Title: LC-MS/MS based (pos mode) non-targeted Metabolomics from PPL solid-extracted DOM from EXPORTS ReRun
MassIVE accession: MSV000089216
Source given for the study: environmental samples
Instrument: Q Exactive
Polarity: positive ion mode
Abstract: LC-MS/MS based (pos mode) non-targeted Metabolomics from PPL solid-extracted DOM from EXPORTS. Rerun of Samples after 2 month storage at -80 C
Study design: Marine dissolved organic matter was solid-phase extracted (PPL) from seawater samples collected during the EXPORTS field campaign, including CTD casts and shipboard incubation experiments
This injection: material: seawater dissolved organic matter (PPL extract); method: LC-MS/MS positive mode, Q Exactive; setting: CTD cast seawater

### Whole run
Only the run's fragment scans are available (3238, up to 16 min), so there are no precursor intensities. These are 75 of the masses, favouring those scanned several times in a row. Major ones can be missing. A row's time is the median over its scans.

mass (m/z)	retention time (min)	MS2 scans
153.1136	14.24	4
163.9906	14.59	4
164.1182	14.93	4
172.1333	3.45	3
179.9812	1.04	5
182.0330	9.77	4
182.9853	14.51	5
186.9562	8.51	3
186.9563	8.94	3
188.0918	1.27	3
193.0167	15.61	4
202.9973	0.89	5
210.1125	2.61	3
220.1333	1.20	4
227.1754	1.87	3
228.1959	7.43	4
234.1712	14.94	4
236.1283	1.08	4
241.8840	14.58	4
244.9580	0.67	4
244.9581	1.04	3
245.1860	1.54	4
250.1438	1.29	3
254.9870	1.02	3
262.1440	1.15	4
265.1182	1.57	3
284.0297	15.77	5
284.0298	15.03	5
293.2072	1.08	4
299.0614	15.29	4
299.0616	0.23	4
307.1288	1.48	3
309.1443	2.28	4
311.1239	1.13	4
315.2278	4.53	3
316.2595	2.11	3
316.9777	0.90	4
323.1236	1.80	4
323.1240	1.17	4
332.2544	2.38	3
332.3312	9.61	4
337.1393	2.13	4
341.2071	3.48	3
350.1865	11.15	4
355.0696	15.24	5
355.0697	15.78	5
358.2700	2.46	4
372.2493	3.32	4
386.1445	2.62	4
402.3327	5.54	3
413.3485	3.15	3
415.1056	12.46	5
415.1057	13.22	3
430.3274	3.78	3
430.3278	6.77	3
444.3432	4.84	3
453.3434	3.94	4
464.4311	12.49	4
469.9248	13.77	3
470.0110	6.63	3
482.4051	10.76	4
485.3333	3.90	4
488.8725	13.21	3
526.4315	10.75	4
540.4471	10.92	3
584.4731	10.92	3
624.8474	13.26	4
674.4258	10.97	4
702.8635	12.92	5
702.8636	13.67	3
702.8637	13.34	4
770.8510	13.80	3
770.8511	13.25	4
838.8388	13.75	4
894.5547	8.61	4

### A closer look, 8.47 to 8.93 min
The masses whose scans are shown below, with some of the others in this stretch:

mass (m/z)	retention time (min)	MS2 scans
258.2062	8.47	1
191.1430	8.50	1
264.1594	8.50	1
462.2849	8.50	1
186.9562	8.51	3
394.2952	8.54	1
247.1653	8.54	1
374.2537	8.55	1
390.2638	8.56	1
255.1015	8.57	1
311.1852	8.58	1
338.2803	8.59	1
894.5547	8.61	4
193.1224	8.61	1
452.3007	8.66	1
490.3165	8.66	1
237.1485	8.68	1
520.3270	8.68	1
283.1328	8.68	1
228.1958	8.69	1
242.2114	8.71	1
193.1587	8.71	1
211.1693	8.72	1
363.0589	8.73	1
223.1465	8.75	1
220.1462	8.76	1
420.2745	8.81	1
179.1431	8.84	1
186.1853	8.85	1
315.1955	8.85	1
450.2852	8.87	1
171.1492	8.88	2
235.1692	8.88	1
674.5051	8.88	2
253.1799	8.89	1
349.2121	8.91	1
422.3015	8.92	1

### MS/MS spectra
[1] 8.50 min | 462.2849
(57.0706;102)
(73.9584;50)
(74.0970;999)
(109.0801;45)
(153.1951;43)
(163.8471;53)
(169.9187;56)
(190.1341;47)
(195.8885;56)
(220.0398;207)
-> Ion formula C26H40NO6+; adduct and structure open.
Fragment ions:
  57.0706 C4H9+
  74.0970 C4H12N+

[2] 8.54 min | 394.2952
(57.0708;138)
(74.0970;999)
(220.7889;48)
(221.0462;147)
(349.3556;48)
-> Ion formula C23H40NO4+; adduct and structure open.
Fragment ions:
  57.0708 C4H9+
  74.0970 C4H12N+

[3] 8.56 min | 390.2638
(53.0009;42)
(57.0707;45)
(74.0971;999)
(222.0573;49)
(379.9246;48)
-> Ion formula C23H36NO4+; adduct and structure open.
Fragment ions:
  57.0707 C4H9+
  74.0971 C4H12N+

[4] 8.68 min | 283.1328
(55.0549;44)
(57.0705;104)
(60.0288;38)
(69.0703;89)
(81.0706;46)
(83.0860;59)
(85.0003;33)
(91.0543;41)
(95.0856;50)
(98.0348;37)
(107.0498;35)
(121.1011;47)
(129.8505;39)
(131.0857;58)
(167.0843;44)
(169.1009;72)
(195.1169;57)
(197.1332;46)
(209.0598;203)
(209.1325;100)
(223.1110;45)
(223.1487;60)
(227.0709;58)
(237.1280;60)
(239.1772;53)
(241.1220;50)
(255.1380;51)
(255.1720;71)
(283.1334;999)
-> Ion formula C18H19O3+; adduct and structure open.
Fragment ions:
  55.0549 C4H7+
  57.0705 C4H9+
  69.0703 C5H9+
  81.0706 C6H9+
  83.0860 C6H11+
  91.0543 C7H7+
  95.0856 C7H11+
  107.0498 C7H7O+
  121.1011 C9H13+
  131.0857 C10H11+
  169.1009 C13H13+
  195.1169 C15H15+ (C3H4O3 lost)
  197.1332 C15H17+ (C3H2O3 lost)
  209.0598 C14H9O2+ (C4H10O lost)
  209.1325 C16H17+ (C2H2O3 lost)
  227.0709 C14H11O3+ (C4H8 lost)
  237.1280 C17H17O+ (CH2O2 lost)
  255.1380 C17H19O2+ (CO lost)
  283.1334 precursor

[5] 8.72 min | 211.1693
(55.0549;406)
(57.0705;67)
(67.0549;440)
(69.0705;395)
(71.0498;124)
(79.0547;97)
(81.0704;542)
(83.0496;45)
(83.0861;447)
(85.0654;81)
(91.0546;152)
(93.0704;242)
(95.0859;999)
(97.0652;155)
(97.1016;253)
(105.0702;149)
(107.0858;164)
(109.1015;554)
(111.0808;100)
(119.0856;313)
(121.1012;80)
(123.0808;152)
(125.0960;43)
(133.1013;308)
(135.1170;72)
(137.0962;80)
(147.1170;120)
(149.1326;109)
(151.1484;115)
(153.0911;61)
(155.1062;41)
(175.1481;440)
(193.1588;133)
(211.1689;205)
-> Probably FA 13:1;O, C13H24O3, as [M+H-H2O]+.
Fragment ions:
  55.0549 C4H7+
  57.0705 C4H9+
  67.0549 C5H7+
  69.0705 C5H9+
  71.0498 C4H7O+
  79.0547 C6H7+
  81.0704 C6H9+
  83.0496 C5H7O+
  83.0861 C6H11+
  85.0654 C5H9O+
  91.0546 C7H7+
  93.0704 C7H9+
  95.0859 C7H11+
  97.0652 C6H9O+
  97.1016 C7H13+
  105.0702 C8H9+
  107.0858 C8H11+
  109.1015 C8H13+
  111.0808 C7H11O+
  121.1012 C9H13+ (C4H10O2 lost)
  123.0808 C8H11O+ (C5H12O lost)
  125.0960 C8H13O+ (C5H10O lost)
  133.1013 C10H13+
  135.1170 C10H15+ (C3H8O2 lost)
  137.0962 C9H13O+ (C4H10O lost)
  147.1170 C11H15+
  149.1326 C11H17+ (C2H6O2 lost)
  151.1484 C11H19+ (C2H4O2 lost)
  153.0911 C9H13O2+ (C4H10 lost)
  155.1062 C9H15O2+ (C4H8 lost)
  175.1481 C13H19+ (2 H2O lost)
  193.1588 C13H21O+ (H2O lost)
  211.1689 precursor

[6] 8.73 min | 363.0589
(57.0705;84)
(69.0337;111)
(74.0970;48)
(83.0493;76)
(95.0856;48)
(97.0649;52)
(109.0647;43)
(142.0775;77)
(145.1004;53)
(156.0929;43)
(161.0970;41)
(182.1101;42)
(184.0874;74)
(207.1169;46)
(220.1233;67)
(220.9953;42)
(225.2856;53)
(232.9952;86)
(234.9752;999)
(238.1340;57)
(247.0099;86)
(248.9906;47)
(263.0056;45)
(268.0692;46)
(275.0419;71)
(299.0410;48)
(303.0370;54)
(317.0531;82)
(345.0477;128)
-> Fragments with one fitting formula: 97.0649 C6H9O+, 83.0493 C5H7O+, 69.0337 C4H5O+, 57.0705 C4H9+. No confident formula. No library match.

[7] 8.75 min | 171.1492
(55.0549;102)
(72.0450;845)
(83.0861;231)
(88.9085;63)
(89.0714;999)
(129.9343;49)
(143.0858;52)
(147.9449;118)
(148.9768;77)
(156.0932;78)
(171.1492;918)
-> Likely formula C9H18N2O ([M+H]+, ion C9H19N2O+).
Structure candidates for C9H18N2O [M+H]+, most likely first:
  3-Cyclohexyl-1,1-dimethylurea, CN(C)C(=O)NC1CCCCC1, p=0.14
  not listed, p=0.86
Fragment ions:
  55.0549 C4H7+
  72.0450 C3H6NO+ (C6H13N lost)
  83.0861 C6H11+ (C3H8N2O lost)
  89.0714 C3H9N2O+ (C6H10 lost)
  171.1492 precursor

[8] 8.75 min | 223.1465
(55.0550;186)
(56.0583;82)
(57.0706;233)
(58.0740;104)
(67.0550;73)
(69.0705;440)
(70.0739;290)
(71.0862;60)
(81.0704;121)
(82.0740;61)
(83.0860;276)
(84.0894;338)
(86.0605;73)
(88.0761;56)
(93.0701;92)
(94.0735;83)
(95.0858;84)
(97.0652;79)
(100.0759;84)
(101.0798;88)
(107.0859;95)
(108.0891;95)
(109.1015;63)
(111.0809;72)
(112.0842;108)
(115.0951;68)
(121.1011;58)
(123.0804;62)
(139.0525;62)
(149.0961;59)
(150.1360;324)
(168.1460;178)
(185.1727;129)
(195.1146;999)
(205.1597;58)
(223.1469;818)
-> Likely formula C10H23O3P ([M+H]+, ion C10H24O3P+). Class: Organic phosphonic acids and derivatives. This scan alone may not settle the call.
Structure candidates for C10H23O3P [M+H]+, most likely first:
  ethoxy(octyl)phosphinic acid, CCCCCCCCP(=O)(O)OCC, p=0.27
  not listed, p=0.73
Fragment ions:
  55.0550 C4H7+
  57.0706 C4H9+
  67.0550 C5H7+
  69.0705 C5H9+
  71.0862 C5H11+
  81.0704 C6H9+
  83.0860 C6H11+
  93.0701 C7H9+
  95.0858 C7H11+
  107.0859 C8H11+
  109.1015 C8H13+
  121.1011 C9H13+
  139.0525 C4H12O3P+ (C6H12 lost)
  195.1146 C8H20O3P+ (C2H4 lost)
  223.1469 precursor

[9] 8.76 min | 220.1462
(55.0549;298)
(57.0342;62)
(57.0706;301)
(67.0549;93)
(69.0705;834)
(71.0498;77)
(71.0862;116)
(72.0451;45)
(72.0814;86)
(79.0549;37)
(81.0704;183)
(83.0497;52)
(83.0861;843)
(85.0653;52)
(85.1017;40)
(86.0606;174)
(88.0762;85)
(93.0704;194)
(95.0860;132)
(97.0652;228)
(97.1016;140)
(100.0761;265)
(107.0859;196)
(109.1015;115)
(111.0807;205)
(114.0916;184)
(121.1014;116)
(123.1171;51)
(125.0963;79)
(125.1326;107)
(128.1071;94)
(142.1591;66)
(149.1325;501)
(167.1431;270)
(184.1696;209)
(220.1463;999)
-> Neutral losses: HCl to 184.1696. Fragments with one fitting formula: 167.1431 C11H19O+, 149.1325 C11H17+, 142.1591 C9H20N+, 128.1071 C7H14NO+, 125.1326 C9H17+, 125.0963 C8H13O+, 123.1171 C9H15+, 121.1014 C9H13+, 114.0916 C6H12NO+, 111.0807 C7H11O+, 109.1015 C8H13+, 107.0859 C8H11+, 100.0761 C5H10NO+, 97.1016 C7H13+, 97.0652 C6H9O+, 95.0860 C7H11+, 93.0704 C7H9+, 88.0762 C4H10NO+, 86.0606 C4H8NO+, 85.0653 C5H9O+, 83.0861 C6H11+, 83.0497 C5H7O+, 81.0704 C6H9+, 72.0814 C4H10N+, 72.0451 C3H6NO+, 71.0862 C5H11+, 71.0498 C4H7O+, 69.0705 C5H9+, 67.0549 C5H7+. No confident formula. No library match.

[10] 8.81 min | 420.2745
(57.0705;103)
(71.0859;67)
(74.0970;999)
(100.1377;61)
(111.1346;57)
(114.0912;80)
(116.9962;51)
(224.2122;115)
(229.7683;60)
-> Best ion formula, uncertain: C24H38NO5+. This scan alone may not settle the call.
Fragment ions:
  57.0705 C4H9+
  71.0859 C5H11+
  74.0970 C4H12N+
  114.0912 C6H12NO+

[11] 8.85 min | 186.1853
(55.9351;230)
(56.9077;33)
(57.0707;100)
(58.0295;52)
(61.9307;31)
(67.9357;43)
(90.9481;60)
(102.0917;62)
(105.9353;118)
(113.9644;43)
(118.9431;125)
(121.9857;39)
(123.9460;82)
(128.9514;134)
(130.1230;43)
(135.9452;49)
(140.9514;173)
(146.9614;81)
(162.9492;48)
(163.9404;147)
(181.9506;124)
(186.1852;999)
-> Ion formula C11H24NO+; adduct and structure open. Some main peaks are unassigned, so the spectrum may be mixed.

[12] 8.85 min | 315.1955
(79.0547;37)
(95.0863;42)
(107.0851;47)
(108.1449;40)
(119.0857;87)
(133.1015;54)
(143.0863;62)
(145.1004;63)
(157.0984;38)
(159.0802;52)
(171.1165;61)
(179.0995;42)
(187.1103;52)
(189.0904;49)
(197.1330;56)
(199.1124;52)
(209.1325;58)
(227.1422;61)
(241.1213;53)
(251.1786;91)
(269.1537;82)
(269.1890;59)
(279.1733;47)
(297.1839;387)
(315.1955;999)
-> Ion formula C20H27O3+; adduct and structure open. This scan alone may not settle the call.

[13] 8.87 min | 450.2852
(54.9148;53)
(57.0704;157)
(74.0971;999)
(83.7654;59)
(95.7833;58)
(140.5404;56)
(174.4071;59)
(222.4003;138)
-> Best ion formula, uncertain: C25H40NO6+. This scan alone may not settle the call.
Fragment ions:
  57.0704 C4H9+
  74.0971 C4H12N+

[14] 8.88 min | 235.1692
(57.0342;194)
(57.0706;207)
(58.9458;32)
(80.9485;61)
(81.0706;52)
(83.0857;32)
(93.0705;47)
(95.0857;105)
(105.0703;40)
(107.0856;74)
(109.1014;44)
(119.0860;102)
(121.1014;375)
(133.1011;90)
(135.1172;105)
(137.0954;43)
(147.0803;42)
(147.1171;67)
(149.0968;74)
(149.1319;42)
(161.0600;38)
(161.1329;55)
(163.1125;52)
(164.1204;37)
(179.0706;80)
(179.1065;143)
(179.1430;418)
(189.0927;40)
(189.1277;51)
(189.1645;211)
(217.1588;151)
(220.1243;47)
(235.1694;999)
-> Likely formula C15H22O2 ([M+H]+, ion C15H23O2+).
Fragment ions:
  57.0342 C3H5O+
  57.0706 C4H9+
  81.0706 C6H9+
  83.0857 C6H11+
  93.0705 C7H9+
  95.0857 C7H11+
  105.0703 C8H9+
  107.0856 C8H11+
  109.1014 C8H13+
  119.0860 C9H11+
  121.1014 C9H13+
  133.1011 C10H13+
  135.1172 C10H15+
  147.0803 C10H11O+ (C5H12O lost)
  147.1171 C11H15+ (C4H8O2 lost)
  149.0968 C10H13O+ (C5H10O lost)
  161.1329 C12H17+ (C3H6O2 lost)
  163.1125 C11H15O+ (C4H8O lost)
  179.1065 C11H15O2+ (C4H8 lost)
  179.1430 C12H19O+ (C3H4O lost)
  189.1277 C13H17O+ (C2H6O lost)
  189.1645 C14H21+ (CH2O2 lost)
  217.1588 C15H21O+ (H2O lost)
  235.1694 precursor

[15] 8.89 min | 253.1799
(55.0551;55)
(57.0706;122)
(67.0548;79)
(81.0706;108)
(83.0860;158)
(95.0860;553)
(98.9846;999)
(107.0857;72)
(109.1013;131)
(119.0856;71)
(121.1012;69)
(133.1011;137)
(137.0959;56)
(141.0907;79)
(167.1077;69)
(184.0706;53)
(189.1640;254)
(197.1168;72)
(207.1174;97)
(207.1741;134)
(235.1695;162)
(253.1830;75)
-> Likely formula C15H24O3 ([M+H]+, ion C15H25O3+).
Fragment ions:
  55.0551 C4H7+
  57.0706 C4H9+
  67.0548 C5H7+
  81.0706 C6H9+
  83.0860 C6H11+
  95.0860 C7H11+
  107.0857 C8H11+
  109.1013 C8H13+
  119.0856 C9H11+
  121.1012 C9H13+
  133.1011 C10H13+
  137.0959 C9H13O+
  141.0907 C8H13O2+
  167.1077 C10H15O2+ (C5H10O lost)
  189.1640 C14H21+ (CH2O2 + H2O lost)
  197.1168 C11H17O3+ (C4H8 lost)
  207.1741 C14H23O+ (CH2O2 lost)
  235.1695 C15H23O2+ (H2O lost)
  253.1830 precursor

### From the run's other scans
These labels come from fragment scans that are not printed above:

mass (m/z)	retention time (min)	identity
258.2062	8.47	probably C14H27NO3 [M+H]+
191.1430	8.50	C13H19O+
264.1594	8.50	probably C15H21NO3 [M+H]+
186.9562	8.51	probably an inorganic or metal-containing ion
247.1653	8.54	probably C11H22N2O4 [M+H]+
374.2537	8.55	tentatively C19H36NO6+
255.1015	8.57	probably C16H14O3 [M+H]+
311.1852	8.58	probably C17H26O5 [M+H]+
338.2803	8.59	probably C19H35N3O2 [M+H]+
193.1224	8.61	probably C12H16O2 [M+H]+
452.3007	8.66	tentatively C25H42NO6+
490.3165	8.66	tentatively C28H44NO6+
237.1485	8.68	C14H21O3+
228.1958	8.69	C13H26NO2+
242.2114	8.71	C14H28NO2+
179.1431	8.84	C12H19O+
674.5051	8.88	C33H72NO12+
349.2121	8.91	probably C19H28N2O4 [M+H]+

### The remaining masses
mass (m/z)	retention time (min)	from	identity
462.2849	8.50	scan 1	C26H40NO6+
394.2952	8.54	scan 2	C23H40NO4+
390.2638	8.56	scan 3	C23H36NO4+
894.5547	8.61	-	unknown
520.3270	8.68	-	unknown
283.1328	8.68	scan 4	C18H19O3+
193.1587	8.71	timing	probably [M+H-2H2O]+ of the molecule that gives 211.1693 (likely FA 13:1;O)
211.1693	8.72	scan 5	likely FA 13:1;O, C13H24O3 [M+H-H2O]+
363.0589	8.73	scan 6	unknown
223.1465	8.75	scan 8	probably C10H23O3P [M+H]+
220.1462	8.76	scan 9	unknown
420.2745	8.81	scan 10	tentatively C24H38NO5+
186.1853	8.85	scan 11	probably C11H24NO+ (the spectrum may be mixed)
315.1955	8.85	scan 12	probably C20H27O3+
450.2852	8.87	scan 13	tentatively C25H40NO6+
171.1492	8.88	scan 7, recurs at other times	probably C9H18N2O [M+H]+ (perhaps background, or a peak's tail)
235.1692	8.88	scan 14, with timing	probably [M+H-H2O]+ of the molecule that gives 253.1799 (C15H24O3)
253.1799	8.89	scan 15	probably C15H24O3 [M+H]+
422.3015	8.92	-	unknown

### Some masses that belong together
- At 8.72 min, 2 masses probably come from one molecule, likely FA 13:1;O (C13H24O3): 211.1693 [M+H-H2O]+ and 193.1587 [M+H-2H2O]+.
- At 8.89 min, 2 masses probably come from one molecule, C15H24O3: 253.1799 [M+H]+ and 235.1692 [M+H-H2O]+.